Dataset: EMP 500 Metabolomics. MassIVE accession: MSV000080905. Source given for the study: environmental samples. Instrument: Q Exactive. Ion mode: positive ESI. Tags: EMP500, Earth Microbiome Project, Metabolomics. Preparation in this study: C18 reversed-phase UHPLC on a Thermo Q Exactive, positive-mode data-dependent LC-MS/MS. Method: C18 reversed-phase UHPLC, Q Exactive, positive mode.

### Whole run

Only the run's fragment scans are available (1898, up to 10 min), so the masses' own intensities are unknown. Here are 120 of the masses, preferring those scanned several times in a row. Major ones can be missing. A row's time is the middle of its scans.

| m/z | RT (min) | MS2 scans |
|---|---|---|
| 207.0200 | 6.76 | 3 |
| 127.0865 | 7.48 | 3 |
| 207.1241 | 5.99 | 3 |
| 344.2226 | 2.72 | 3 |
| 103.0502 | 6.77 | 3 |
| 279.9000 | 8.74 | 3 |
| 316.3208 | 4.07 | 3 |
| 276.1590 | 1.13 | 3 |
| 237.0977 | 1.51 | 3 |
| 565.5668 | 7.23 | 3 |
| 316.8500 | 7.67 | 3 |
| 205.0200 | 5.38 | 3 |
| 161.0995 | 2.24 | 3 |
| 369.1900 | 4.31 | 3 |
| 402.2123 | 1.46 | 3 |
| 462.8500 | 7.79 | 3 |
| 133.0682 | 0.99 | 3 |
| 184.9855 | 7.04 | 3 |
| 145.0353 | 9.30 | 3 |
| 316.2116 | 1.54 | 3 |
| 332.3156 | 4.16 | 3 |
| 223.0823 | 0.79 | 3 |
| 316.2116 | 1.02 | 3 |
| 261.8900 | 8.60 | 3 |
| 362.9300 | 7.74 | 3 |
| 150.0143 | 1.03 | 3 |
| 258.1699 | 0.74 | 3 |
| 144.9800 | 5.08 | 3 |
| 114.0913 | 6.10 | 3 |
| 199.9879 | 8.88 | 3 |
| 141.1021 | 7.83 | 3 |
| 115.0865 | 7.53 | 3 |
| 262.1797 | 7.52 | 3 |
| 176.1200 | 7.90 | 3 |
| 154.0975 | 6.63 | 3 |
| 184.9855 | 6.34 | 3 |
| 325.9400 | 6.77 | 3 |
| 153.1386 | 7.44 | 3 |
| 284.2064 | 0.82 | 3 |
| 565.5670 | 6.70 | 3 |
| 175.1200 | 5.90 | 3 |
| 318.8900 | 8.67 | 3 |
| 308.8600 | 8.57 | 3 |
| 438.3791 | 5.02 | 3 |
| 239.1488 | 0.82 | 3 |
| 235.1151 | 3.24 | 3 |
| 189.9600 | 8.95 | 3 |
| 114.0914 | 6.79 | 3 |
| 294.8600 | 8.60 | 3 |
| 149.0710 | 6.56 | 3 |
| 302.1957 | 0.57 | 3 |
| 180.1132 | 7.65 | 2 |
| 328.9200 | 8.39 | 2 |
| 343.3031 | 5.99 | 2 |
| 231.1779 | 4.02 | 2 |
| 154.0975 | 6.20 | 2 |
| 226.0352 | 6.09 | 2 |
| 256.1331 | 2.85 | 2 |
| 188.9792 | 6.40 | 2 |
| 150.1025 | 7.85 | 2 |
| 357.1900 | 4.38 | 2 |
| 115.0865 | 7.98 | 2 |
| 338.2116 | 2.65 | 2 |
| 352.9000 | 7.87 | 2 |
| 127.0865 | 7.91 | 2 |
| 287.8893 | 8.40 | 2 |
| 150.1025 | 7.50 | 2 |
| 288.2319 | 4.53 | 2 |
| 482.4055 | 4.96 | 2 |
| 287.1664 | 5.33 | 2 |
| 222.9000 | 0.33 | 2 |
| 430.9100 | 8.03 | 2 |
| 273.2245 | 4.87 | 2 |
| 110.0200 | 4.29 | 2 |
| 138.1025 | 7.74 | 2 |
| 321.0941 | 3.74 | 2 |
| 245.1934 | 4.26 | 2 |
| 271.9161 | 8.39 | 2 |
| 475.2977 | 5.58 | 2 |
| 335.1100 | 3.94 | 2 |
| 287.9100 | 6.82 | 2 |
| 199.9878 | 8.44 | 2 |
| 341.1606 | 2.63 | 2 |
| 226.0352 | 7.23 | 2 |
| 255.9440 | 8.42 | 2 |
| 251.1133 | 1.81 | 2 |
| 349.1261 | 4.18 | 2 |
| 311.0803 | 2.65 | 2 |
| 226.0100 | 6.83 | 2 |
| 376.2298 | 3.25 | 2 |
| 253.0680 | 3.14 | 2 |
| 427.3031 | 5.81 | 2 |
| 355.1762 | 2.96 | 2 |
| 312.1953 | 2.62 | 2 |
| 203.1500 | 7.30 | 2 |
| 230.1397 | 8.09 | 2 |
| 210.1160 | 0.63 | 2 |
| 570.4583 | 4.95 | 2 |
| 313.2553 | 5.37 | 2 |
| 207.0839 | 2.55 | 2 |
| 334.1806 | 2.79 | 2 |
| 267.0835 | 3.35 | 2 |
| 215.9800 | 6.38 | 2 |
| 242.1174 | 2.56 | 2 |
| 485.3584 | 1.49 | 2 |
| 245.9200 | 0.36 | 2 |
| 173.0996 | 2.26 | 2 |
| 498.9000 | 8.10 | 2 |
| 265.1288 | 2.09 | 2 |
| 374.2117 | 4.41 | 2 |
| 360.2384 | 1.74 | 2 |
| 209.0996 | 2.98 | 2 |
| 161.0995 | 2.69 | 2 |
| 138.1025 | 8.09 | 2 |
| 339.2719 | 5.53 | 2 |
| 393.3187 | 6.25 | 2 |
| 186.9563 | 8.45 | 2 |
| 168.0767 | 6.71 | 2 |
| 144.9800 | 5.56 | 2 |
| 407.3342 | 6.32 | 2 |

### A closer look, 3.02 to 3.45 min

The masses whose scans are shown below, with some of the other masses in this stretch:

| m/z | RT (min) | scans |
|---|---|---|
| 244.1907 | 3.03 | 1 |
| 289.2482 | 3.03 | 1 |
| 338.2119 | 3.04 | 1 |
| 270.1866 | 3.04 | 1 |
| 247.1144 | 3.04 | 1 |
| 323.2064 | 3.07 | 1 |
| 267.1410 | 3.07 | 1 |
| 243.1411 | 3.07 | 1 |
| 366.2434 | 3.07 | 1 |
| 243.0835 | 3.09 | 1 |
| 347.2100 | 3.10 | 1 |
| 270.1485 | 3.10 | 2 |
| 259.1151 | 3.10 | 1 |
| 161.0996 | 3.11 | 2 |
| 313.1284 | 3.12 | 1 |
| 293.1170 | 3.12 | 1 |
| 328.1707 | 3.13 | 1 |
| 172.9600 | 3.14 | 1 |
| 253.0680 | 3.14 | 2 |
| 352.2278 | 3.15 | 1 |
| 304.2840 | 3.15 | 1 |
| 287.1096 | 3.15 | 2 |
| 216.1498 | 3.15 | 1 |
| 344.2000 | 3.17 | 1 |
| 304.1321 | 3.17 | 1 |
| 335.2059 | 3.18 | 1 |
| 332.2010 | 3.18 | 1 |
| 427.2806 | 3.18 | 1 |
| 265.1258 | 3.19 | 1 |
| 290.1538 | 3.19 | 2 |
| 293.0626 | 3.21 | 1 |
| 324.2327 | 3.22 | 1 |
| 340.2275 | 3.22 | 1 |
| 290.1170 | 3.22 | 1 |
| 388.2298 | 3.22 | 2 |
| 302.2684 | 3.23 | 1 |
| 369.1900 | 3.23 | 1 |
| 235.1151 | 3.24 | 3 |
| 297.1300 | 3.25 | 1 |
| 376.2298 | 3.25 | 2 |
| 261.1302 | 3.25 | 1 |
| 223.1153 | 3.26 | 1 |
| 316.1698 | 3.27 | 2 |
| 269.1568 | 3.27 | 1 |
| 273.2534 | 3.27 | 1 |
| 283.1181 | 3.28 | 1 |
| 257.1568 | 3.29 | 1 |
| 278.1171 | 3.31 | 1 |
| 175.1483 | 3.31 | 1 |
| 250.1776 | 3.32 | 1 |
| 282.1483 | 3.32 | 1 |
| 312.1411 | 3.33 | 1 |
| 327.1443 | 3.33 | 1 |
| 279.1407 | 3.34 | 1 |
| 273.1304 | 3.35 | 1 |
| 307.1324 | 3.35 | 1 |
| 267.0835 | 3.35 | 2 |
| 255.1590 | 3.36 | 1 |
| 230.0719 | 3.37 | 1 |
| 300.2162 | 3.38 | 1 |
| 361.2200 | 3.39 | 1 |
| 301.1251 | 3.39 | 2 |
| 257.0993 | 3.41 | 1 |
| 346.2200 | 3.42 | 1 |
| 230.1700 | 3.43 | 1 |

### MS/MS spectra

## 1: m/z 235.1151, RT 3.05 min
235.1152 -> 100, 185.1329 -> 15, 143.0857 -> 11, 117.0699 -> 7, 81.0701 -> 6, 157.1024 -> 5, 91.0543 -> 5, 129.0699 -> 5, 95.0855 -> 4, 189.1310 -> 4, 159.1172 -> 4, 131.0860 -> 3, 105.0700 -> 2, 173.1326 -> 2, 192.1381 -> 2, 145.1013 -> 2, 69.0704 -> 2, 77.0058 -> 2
Composition C14H19OS+; not identified further. This scan alone may not settle the call. Confidence 0.93.
Assigned peaks: m/z 69.0704 C5H9+; m/z 77.0058 C2H5OS+; m/z 81.0701 C6H9+; m/z 91.0543 C7H7+; m/z 95.0855 C7H11+; m/z 105.0700 C8H9+; m/z 117.0699 C9H9+; m/z 129.0699 C10H9+; m/z 131.0860 C10H11+; m/z 143.0857 C11H11+; m/z 145.1013 C11H13+; m/z 159.1172 C12H15+; m/z 173.1326 C13H17+; m/z 185.1329 C14H17+; m/z 235.1152 precursor

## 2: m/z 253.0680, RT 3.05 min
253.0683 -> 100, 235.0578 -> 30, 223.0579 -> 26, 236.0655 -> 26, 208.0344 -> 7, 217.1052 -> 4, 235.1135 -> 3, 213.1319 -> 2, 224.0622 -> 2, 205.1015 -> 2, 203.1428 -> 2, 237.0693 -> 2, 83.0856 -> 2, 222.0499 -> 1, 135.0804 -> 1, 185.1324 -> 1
Neutral losses: H2O to 235.0578, CH2O to 223.0579. Candidate ion formulas, none certain: C16H13OS+ 0.55; C10H14NaO6+ 0.23. If C16H13OS+: fragment formulas: 235.0578 C16H11S+, 223.0579 C15H11S+, 205.1015 C16H13+. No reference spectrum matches.

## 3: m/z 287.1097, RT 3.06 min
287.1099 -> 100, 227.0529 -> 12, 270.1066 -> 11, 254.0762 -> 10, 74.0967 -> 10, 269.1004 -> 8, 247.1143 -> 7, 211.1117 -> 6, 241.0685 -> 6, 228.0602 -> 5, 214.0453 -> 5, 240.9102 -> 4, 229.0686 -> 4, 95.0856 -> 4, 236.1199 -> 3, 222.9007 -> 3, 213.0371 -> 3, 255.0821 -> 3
Ion formula probably C17H19O2S+. Confidence 0.57.
Assigned peaks: m/z 95.0856 C7H11+; m/z 211.1117 C15H15O+; m/z 213.0371 C13H9OS+; m/z 214.0453 C13H10OS+•; m/z 227.0529 C14H11OS+; m/z 228.0602 C14H12OS+•; m/z 229.0686 C14H13OS+; m/z 236.1199 C17H16O+•; m/z 241.0685 C15H13OS+; m/z 254.0762 C16H14OS+•; m/z 269.1004 C17H17OS+; m/z 270.1066 C17H18OS+•; m/z 287.1099 precursor
Chance of each structure for C17H18O2S [M+H]+: COc1ccc2c3c(sc2c1)C1=CCC(O)C1(C)CC3 (0.29); 2,4-diethyl-10-oxido-8aH-thioxanthen-9-one, CCc1cc(CC)c2c(c1)C(=O)C1C=CC=CC1=[SH+]2[O-] (0.03); something else (0.68)

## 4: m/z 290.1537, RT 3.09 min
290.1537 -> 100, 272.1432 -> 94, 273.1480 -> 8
Neutral losses: H2O to 272.1432. Candidate ion formulas, none certain: C20H20NO+ 0.77; C12H24N3O3S+ 0.23. The first would be C20H19NO as [M+H]+. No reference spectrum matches.

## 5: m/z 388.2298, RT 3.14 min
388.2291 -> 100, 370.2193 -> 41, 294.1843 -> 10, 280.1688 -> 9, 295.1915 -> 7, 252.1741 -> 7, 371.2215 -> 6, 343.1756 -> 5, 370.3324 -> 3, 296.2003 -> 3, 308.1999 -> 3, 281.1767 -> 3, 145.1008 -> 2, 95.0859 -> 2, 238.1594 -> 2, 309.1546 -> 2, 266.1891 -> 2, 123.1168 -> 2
Neutral losses: H2O to 370.2193. Fragments with one fitting formula: 145.1008 C11H13+, 95.0859 C7H11+. Candidate ion formulas, none certain: C23H34NO2S+ 0.16. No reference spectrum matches.

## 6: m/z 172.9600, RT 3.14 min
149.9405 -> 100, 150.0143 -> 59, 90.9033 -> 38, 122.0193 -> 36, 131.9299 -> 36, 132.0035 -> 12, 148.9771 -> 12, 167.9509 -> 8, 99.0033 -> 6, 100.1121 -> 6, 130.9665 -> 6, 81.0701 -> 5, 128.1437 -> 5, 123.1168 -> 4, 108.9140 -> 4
Reads as inorganic or metal-containing ion. Confidence 0.80.

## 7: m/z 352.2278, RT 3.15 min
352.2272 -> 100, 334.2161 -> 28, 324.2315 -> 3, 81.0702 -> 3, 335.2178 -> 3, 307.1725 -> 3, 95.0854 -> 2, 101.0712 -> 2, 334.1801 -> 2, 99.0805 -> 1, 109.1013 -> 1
Ion formula probably C23H30NO2+. Confidence 0.81.
Assigned peaks: m/z 81.0702 C6H9+; m/z 95.0854 C7H11+; m/z 99.0805 C6H11O+; m/z 109.1013 C8H13+; m/z 324.2315 C22H30NO+; m/z 334.2161 C23H28NO+; m/z 352.2272 precursor

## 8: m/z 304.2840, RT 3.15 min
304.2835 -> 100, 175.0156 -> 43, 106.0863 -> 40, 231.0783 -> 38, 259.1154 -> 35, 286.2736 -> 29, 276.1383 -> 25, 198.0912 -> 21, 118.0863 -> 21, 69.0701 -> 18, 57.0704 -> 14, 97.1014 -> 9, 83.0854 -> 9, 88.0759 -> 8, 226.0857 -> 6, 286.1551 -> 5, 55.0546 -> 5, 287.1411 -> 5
Ion formula probably C17H38NO3+. This scan alone may not settle the call.

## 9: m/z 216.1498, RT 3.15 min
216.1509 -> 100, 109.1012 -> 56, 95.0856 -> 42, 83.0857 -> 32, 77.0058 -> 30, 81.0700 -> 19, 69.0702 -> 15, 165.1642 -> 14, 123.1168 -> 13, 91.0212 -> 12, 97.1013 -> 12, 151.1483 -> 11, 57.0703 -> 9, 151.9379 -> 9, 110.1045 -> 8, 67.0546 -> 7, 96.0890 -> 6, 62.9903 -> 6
Ion C12H23OS+, likely [M+H]+ of C12H22OS; structure open. What was isolated is the M+1 isotope of that ion. Confidence 0.86.

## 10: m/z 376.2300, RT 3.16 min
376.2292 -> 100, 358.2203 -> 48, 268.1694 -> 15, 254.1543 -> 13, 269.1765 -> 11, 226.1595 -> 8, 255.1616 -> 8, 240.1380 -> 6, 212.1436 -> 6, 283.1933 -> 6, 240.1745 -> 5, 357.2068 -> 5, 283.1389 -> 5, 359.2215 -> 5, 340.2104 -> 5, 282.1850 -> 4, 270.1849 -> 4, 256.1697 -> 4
Neutral losses: H2O to 358.2203. Candidate ion formulas, none certain: C22H34NO2S+ 0.25. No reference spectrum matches.

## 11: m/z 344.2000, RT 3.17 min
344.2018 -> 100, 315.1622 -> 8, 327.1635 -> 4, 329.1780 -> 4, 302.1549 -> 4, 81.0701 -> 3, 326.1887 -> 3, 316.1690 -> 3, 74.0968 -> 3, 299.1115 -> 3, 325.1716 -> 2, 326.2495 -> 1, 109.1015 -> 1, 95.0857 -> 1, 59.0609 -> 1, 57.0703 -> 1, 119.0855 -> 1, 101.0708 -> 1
Neutral losses: H2O to 326.1887, C2H4 to 316.1690. Fragments with one fitting formula: 119.0855 C9H11+, 109.1015 C8H13+, 101.0708 C4H9N2O+, 95.0857 C7H11+, 81.0701 C6H9+, 74.0968 C4H12N+, 59.0609 C2H7N2+, 57.0703 C4H9+. No formula scored well. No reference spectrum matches.

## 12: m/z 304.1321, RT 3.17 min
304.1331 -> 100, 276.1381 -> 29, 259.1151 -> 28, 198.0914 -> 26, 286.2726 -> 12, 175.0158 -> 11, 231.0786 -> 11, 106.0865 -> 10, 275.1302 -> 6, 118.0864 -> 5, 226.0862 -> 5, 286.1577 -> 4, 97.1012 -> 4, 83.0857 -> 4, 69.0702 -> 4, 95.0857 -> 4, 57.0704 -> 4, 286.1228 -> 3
Neutral losses: H2O to 286.1228, CO to 276.1381, C6H6 to 226.0862. Fragments with one fitting formula: 118.0864 C5H12NO2+, 106.0865 C4H12NO2+, 97.1012 C7H13+, 95.0857 C7H11+, 83.0857 C6H11+, 69.0702 C5H9+, 57.0704 C4H9+. No formula scored well. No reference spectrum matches.

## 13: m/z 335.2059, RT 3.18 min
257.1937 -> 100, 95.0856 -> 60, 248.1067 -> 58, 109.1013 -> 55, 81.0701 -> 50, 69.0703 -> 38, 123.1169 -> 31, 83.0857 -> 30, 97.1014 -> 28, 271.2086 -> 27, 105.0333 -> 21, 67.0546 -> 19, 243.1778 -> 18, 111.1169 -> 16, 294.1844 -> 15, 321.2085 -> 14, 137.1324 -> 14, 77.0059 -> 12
Fragments with one fitting formula: 137.1324 C10H17+, 123.1169 C9H15+, 111.1169 C8H15+, 109.1013 C8H13+, 97.1014 C7H13+, 95.0856 C7H11+, 83.0857 C6H11+, 81.0701 C6H9+, 69.0703 C5H9+, 67.0546 C5H7+. No formula scored well. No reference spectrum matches.

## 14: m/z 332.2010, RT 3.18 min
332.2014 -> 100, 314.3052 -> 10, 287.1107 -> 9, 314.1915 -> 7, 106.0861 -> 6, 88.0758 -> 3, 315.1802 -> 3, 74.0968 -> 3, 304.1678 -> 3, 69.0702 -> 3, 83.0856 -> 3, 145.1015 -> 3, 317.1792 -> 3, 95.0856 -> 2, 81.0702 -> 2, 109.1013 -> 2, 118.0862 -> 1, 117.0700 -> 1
Ion C23H26NO+, likely [M+H]+ of C23H25NO; structure open. This scan alone may not settle the call. Confidence 0.72.
Assigned peaks: m/z 69.0702 C5H9+; m/z 74.0968 C4H12N+; m/z 81.0702 C6H9+; m/z 83.0856 C6H11+; m/z 88.0758 C4H10NO+; m/z 95.0856 C7H11+; m/z 109.1013 C8H13+; m/z 117.0700 C9H9+; m/z 145.1015 C11H13+; m/z 314.1915 C23H24N+; m/z 332.2014 precursor

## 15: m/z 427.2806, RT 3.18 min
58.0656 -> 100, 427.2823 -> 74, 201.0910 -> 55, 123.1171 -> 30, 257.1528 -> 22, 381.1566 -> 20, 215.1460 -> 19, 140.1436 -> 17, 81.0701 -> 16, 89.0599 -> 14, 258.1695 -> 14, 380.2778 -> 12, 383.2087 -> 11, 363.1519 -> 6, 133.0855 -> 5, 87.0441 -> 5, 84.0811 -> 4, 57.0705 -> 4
Fragments with one fitting formula: 140.1436 C9H18N+, 123.1171 C9H15+, 89.0599 C4H9O2+, 81.0701 C6H9+, 58.0656 C3H8N+. Candidate ion formulas, none certain: C22H39N2O6+ 0.38. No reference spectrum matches.

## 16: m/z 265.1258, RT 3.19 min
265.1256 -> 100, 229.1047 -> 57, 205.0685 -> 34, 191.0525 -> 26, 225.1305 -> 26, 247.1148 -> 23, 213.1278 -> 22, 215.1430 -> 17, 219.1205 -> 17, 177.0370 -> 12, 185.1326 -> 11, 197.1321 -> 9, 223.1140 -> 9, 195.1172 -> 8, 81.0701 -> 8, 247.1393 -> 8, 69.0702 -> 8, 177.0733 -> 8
Ion formula probably C15H21O2S+. Confidence 0.89.
Assigned peaks: m/z 69.0702 C5H9+; m/z 81.0701 C6H9+; m/z 177.0370 C10H9OS+; m/z 177.0733 C11H13S+; m/z 185.1326 C14H17+; m/z 191.0525 C11H11OS+; m/z 195.1172 C15H15+; m/z 197.1321 C15H17+; m/z 205.0685 C12H13OS+; m/z 213.1278 C15H17O+; m/z 215.1430 C15H19O+; m/z 219.1205 C14H19S+; m/z 229.1047 C15H17S+; m/z 247.1148 C15H19OS+; m/z 265.1256 precursor

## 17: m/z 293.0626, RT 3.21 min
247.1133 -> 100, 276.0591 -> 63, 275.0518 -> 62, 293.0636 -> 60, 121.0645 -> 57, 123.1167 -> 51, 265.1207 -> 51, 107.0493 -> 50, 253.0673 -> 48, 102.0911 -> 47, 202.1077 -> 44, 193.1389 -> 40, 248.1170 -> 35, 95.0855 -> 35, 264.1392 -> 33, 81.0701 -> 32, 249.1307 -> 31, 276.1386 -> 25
Neutral losses: H2O to 275.0518. Fragments with one fitting formula: 107.0493 C7H7O+, 95.0855 C7H11+, 81.0701 C6H9+. No formula scored well. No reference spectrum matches.

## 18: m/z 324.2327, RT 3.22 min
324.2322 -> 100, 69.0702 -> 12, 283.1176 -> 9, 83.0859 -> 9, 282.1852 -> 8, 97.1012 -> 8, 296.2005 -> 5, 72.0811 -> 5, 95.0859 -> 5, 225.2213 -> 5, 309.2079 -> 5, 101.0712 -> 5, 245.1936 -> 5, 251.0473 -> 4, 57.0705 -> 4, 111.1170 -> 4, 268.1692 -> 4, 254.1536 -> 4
Composition C22H30NO+; not identified further. This scan alone may not settle the call. Confidence 0.93.
Assigned peaks: m/z 57.0705 C4H9+; m/z 69.0702 C5H9+; m/z 72.0811 C4H10N+; m/z 83.0859 C6H11+; m/z 95.0859 C7H11+; m/z 97.1012 C7H13+; m/z 111.1170 C8H15+; m/z 254.1536 C17H20NO+; m/z 268.1692 C18H22NO+; m/z 282.1852 C19H24NO+; m/z 296.2005 C20H26NO+; m/z 309.2079 C21H27NO+•; m/z 324.2322 precursor

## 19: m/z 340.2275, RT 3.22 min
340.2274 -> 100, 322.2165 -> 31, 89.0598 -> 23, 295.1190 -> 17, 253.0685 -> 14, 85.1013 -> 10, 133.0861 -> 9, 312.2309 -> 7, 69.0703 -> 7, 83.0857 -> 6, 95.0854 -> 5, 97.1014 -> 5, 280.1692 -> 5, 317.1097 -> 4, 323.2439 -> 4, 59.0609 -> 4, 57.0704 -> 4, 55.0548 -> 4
Ion formula probably C22H30NO2+. Confidence 0.85.
Assigned peaks: m/z 55.0548 C4H7+; m/z 57.0704 C4H9+; m/z 69.0703 C5H9+; m/z 83.0857 C6H11+; m/z 85.1013 C6H13+; m/z 95.0854 C7H11+; m/z 97.1014 C7H13+; m/z 280.1692 C19H22NO+; m/z 322.2165 C22H28NO+; m/z 340.2274 precursor

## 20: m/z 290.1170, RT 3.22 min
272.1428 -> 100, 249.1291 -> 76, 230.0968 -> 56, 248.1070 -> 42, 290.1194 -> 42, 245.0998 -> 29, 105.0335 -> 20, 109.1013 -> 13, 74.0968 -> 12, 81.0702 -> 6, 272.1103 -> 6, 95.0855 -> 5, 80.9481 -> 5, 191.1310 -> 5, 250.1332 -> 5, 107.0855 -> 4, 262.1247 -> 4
Neutral losses: C2H2O to 248.1070, C2H4O2 to 230.0968. Fragments with one fitting formula: 109.1013 C8H13+, 95.0855 C7H11+, 81.0702 C6H9+, 74.0968 C4H12N+. No formula scored well. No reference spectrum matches.

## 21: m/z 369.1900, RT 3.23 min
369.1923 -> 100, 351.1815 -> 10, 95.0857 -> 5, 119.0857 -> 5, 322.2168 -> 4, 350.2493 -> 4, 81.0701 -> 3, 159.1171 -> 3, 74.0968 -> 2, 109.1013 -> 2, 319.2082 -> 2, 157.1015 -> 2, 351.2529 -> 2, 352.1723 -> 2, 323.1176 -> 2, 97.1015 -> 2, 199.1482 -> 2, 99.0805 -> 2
Ion C19H29O7+, likely [M+H]+ of C19H28O7; structure open. This scan alone may not settle the call. Confidence 0.79.
Assigned peaks: m/z 81.0701 C6H9+; m/z 95.0857 C7H11+; m/z 97.1015 C7H13+; m/z 99.0805 C6H11O+; m/z 109.1013 C8H13+; m/z 119.0857 C9H11+; m/z 157.1015 C12H13+; m/z 159.1171 C12H15+; m/z 199.1482 C15H19+; m/z 351.1815 C19H27O6+; m/z 369.1923 precursor

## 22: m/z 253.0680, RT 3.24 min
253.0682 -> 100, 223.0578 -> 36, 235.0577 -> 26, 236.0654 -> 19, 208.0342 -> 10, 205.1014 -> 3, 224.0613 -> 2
Neutral losses: H2O to 235.0577, CH2O to 223.0578. Candidate ion formulas, none certain: C16H13OS+ 0.49; C10H14NaO6+ 0.23. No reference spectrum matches.

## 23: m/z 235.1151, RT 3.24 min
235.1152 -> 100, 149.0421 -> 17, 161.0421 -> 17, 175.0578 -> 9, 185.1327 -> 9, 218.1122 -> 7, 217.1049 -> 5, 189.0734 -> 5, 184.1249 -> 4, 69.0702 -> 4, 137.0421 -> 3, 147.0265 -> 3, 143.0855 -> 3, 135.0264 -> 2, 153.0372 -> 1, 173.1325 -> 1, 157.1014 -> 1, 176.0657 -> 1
Composition C14H19OS+; not identified further. Confidence 0.99.
Assigned peaks: m/z 69.0702 C5H9+; m/z 135.0264 C8H7S+; m/z 137.0421 C8H9S+; m/z 143.0855 C11H11+; m/z 147.0265 C9H7S+; m/z 149.0421 C9H9S+; m/z 153.0372 C8H9OS+; m/z 157.1014 C12H13+; m/z 161.0421 C10H9S+; m/z 173.1325 C13H17+; m/z 175.0578 C11H11S+; m/z 184.1249 C14H16+•; m/z 185.1327 C14H17+; m/z 189.0734 C12H13S+; m/z 217.1049 C14H17S+; m/z 218.1122 C14H18S+•; m/z 235.1152 precursor

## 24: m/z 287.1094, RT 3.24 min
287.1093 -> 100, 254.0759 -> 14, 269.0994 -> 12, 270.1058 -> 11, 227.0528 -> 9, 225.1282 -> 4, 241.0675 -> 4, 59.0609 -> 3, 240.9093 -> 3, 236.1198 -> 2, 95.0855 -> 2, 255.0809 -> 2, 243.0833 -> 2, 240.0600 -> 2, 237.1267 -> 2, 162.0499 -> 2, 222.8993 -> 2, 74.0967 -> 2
Neutral losses: H2O to 269.0994, C2H6O to 241.0675. Fragments with one fitting formula: 95.0855 C7H11+, 74.0967 C4H12N+, 59.0609 C2H7N2+. No formula scored well. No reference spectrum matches.

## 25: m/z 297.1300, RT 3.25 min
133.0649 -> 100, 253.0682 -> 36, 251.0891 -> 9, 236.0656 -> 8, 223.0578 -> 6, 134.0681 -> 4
Candidate ion formulas, none certain: C19H21OS+ 0.08. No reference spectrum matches.

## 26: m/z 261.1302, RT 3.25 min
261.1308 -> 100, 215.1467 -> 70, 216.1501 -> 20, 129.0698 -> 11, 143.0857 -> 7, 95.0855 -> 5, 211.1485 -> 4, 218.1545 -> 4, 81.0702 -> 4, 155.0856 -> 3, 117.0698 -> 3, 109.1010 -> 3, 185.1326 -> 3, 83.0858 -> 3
Ion formula probably C10H22NaO6+. Another ion of the same compound would help confirm this.

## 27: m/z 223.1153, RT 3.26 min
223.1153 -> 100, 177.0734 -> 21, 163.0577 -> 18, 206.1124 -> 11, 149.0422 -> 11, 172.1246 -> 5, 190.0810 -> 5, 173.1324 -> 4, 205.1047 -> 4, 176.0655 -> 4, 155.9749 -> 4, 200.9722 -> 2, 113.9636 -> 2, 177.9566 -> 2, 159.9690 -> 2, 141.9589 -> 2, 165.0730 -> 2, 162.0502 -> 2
Ion C13H19OS+, likely [M+H]+ of C13H18OS; structure open. Confidence 0.75.
Assigned peaks: m/z 149.0422 C9H9S+; m/z 163.0577 C10H11S+; m/z 165.0730 C10H13S+; m/z 172.1246 C13H16+•; m/z 173.1324 C13H17+; m/z 176.0655 C11H12S+•; m/z 177.0734 C11H13S+; m/z 190.0810 C12H14S+•; m/z 205.1047 C13H17S+; m/z 206.1124 C13H18S+•; m/z 223.1153 precursor

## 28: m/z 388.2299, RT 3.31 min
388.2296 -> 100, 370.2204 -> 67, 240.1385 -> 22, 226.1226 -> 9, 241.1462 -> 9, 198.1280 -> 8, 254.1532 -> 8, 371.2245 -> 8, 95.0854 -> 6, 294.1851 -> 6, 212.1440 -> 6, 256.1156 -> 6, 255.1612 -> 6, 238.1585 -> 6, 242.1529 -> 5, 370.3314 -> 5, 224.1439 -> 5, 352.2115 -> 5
Neutral losses: H2O to 370.2204. Candidate ion formulas, none certain: C23H34NO2S+ 0.82. The first would be C23H33NO2S as [M+H]+. If C23H34NO2S+: assigned product ions: 370.2204 C23H32NOS+, 294.1851 C20H24NO+, 256.1156 C16H18NS+, 254.1532 C17H20NO+, 240.1385 C16H18NO+, 238.1585 C17H20N+, 226.1226 C15H16NO+, 224.1439 C16H18N+, 212.1440 C15H18N+, 198.1280 C14H16N+, 95.0854 C7H11+. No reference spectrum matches.

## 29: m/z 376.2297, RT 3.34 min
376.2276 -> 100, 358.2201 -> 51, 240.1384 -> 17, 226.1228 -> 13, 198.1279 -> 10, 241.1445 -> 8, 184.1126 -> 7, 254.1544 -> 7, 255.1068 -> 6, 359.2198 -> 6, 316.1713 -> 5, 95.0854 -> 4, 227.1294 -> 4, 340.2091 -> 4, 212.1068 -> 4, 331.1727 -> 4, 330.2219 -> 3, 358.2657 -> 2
[M+H]+ of C19H31F2NO4; best candidate, uncertain: CCCCCC(O)C=CC1CC(F)(F)C(=O)N1CCCCCCC(=O)O. Confidence 0.51.
Assigned peaks: m/z 95.0854 C7H11+; m/z 198.1279 C14H16N+; m/z 254.1544 C14H21FNO2+; m/z 316.1713 C16H24F2NO3+; m/z 331.1727 C17H25F2O4+; m/z 340.2091 C19H28F2NO2+; m/z 358.2201 C19H30F2NO3+; m/z 376.2276 precursor
Chance of each structure for C19H31F2NO4 [M+H]+: CCCCCC(O)C=CC1CC(F)(F)C(=O)N1CCCCCCC(=O)O (0.51); something else (0.49)

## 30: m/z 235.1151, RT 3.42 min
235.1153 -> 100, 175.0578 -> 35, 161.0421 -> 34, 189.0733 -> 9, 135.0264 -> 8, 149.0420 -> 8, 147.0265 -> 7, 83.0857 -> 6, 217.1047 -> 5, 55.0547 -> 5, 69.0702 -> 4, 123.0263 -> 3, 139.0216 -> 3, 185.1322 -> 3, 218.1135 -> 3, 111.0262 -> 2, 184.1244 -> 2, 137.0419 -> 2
Composition C14H19OS+; not identified further. Confidence 0.99.
Assigned peaks: m/z 55.0547 C4H7+; m/z 69.0702 C5H9+; m/z 83.0857 C6H11+; m/z 111.0262 C6H7S+; m/z 123.0263 C7H7S+; m/z 135.0264 C8H7S+; m/z 137.0419 C8H9S+; m/z 139.0216 C7H7OS+; m/z 147.0265 C9H7S+; m/z 149.0420 C9H9S+; m/z 161.0421 C10H9S+; m/z 175.0578 C11H11S+; m/z 185.1322 C14H17+; m/z 189.0733 C12H13S+; m/z 217.1047 C14H17S+; m/z 235.1153 precursor

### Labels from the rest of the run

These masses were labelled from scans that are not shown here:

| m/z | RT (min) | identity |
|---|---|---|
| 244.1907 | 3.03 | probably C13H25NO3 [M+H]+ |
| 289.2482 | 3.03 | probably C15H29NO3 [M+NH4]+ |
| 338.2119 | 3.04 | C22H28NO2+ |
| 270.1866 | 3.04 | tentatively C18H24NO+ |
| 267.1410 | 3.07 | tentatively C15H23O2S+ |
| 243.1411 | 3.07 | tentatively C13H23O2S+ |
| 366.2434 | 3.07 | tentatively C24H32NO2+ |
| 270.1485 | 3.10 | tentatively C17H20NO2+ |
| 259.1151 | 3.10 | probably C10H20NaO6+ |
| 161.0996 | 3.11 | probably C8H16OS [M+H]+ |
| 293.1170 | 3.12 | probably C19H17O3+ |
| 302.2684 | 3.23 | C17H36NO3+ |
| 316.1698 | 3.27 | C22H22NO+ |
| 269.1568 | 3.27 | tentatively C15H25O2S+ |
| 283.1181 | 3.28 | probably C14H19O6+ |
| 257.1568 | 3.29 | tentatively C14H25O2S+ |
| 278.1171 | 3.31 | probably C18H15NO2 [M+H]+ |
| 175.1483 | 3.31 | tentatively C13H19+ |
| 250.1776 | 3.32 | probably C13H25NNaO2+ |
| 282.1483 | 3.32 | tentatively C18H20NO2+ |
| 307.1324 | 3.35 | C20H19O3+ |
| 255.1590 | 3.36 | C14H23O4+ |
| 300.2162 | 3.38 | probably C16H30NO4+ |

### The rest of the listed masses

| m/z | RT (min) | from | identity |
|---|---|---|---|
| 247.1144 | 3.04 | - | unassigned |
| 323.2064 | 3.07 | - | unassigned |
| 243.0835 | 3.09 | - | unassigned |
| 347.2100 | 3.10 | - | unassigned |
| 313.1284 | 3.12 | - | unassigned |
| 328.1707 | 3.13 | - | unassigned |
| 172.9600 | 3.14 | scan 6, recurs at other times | probably an inorganic or metal-containing ion (perhaps background, or a peak's tail) |
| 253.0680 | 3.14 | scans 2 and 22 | unassigned |
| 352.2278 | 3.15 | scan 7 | tentatively C23H30NO2+ |
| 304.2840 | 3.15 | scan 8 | tentatively C17H38NO3+ |
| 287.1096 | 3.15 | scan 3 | tentatively C17H19O2S+ |
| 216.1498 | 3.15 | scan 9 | perhaps an isotope peak of C12H23OS+ |
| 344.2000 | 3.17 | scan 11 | unassigned |
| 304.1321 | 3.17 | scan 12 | unassigned |
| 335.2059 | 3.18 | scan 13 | unassigned |
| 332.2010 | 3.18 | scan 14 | probably C23H25NO [M+H]+ |
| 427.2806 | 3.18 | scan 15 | unassigned |
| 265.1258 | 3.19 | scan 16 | tentatively C15H21O2S+ |
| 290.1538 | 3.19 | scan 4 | unassigned |
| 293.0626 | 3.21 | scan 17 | unassigned |
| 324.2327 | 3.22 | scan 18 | probably C22H30NO+ |
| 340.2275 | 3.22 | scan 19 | tentatively C22H30NO2+ |
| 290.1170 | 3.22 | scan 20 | unassigned |
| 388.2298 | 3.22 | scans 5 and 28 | unassigned |
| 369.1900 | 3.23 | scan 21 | probably C19H28O7 [M+H]+ |
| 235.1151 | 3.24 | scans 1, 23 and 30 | probably C14H19OS+ |
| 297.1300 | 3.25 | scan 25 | unassigned |
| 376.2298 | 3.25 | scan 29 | tentatively CCCCCC(O)C=CC1CC(F)(F)C(=O)N1CCCCCCC(=O)O, C19H31F2NO4 [M+H]+ |
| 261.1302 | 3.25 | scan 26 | tentatively C10H22NaO6+ |
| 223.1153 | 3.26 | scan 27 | probably C13H18OS [M+H]+ |
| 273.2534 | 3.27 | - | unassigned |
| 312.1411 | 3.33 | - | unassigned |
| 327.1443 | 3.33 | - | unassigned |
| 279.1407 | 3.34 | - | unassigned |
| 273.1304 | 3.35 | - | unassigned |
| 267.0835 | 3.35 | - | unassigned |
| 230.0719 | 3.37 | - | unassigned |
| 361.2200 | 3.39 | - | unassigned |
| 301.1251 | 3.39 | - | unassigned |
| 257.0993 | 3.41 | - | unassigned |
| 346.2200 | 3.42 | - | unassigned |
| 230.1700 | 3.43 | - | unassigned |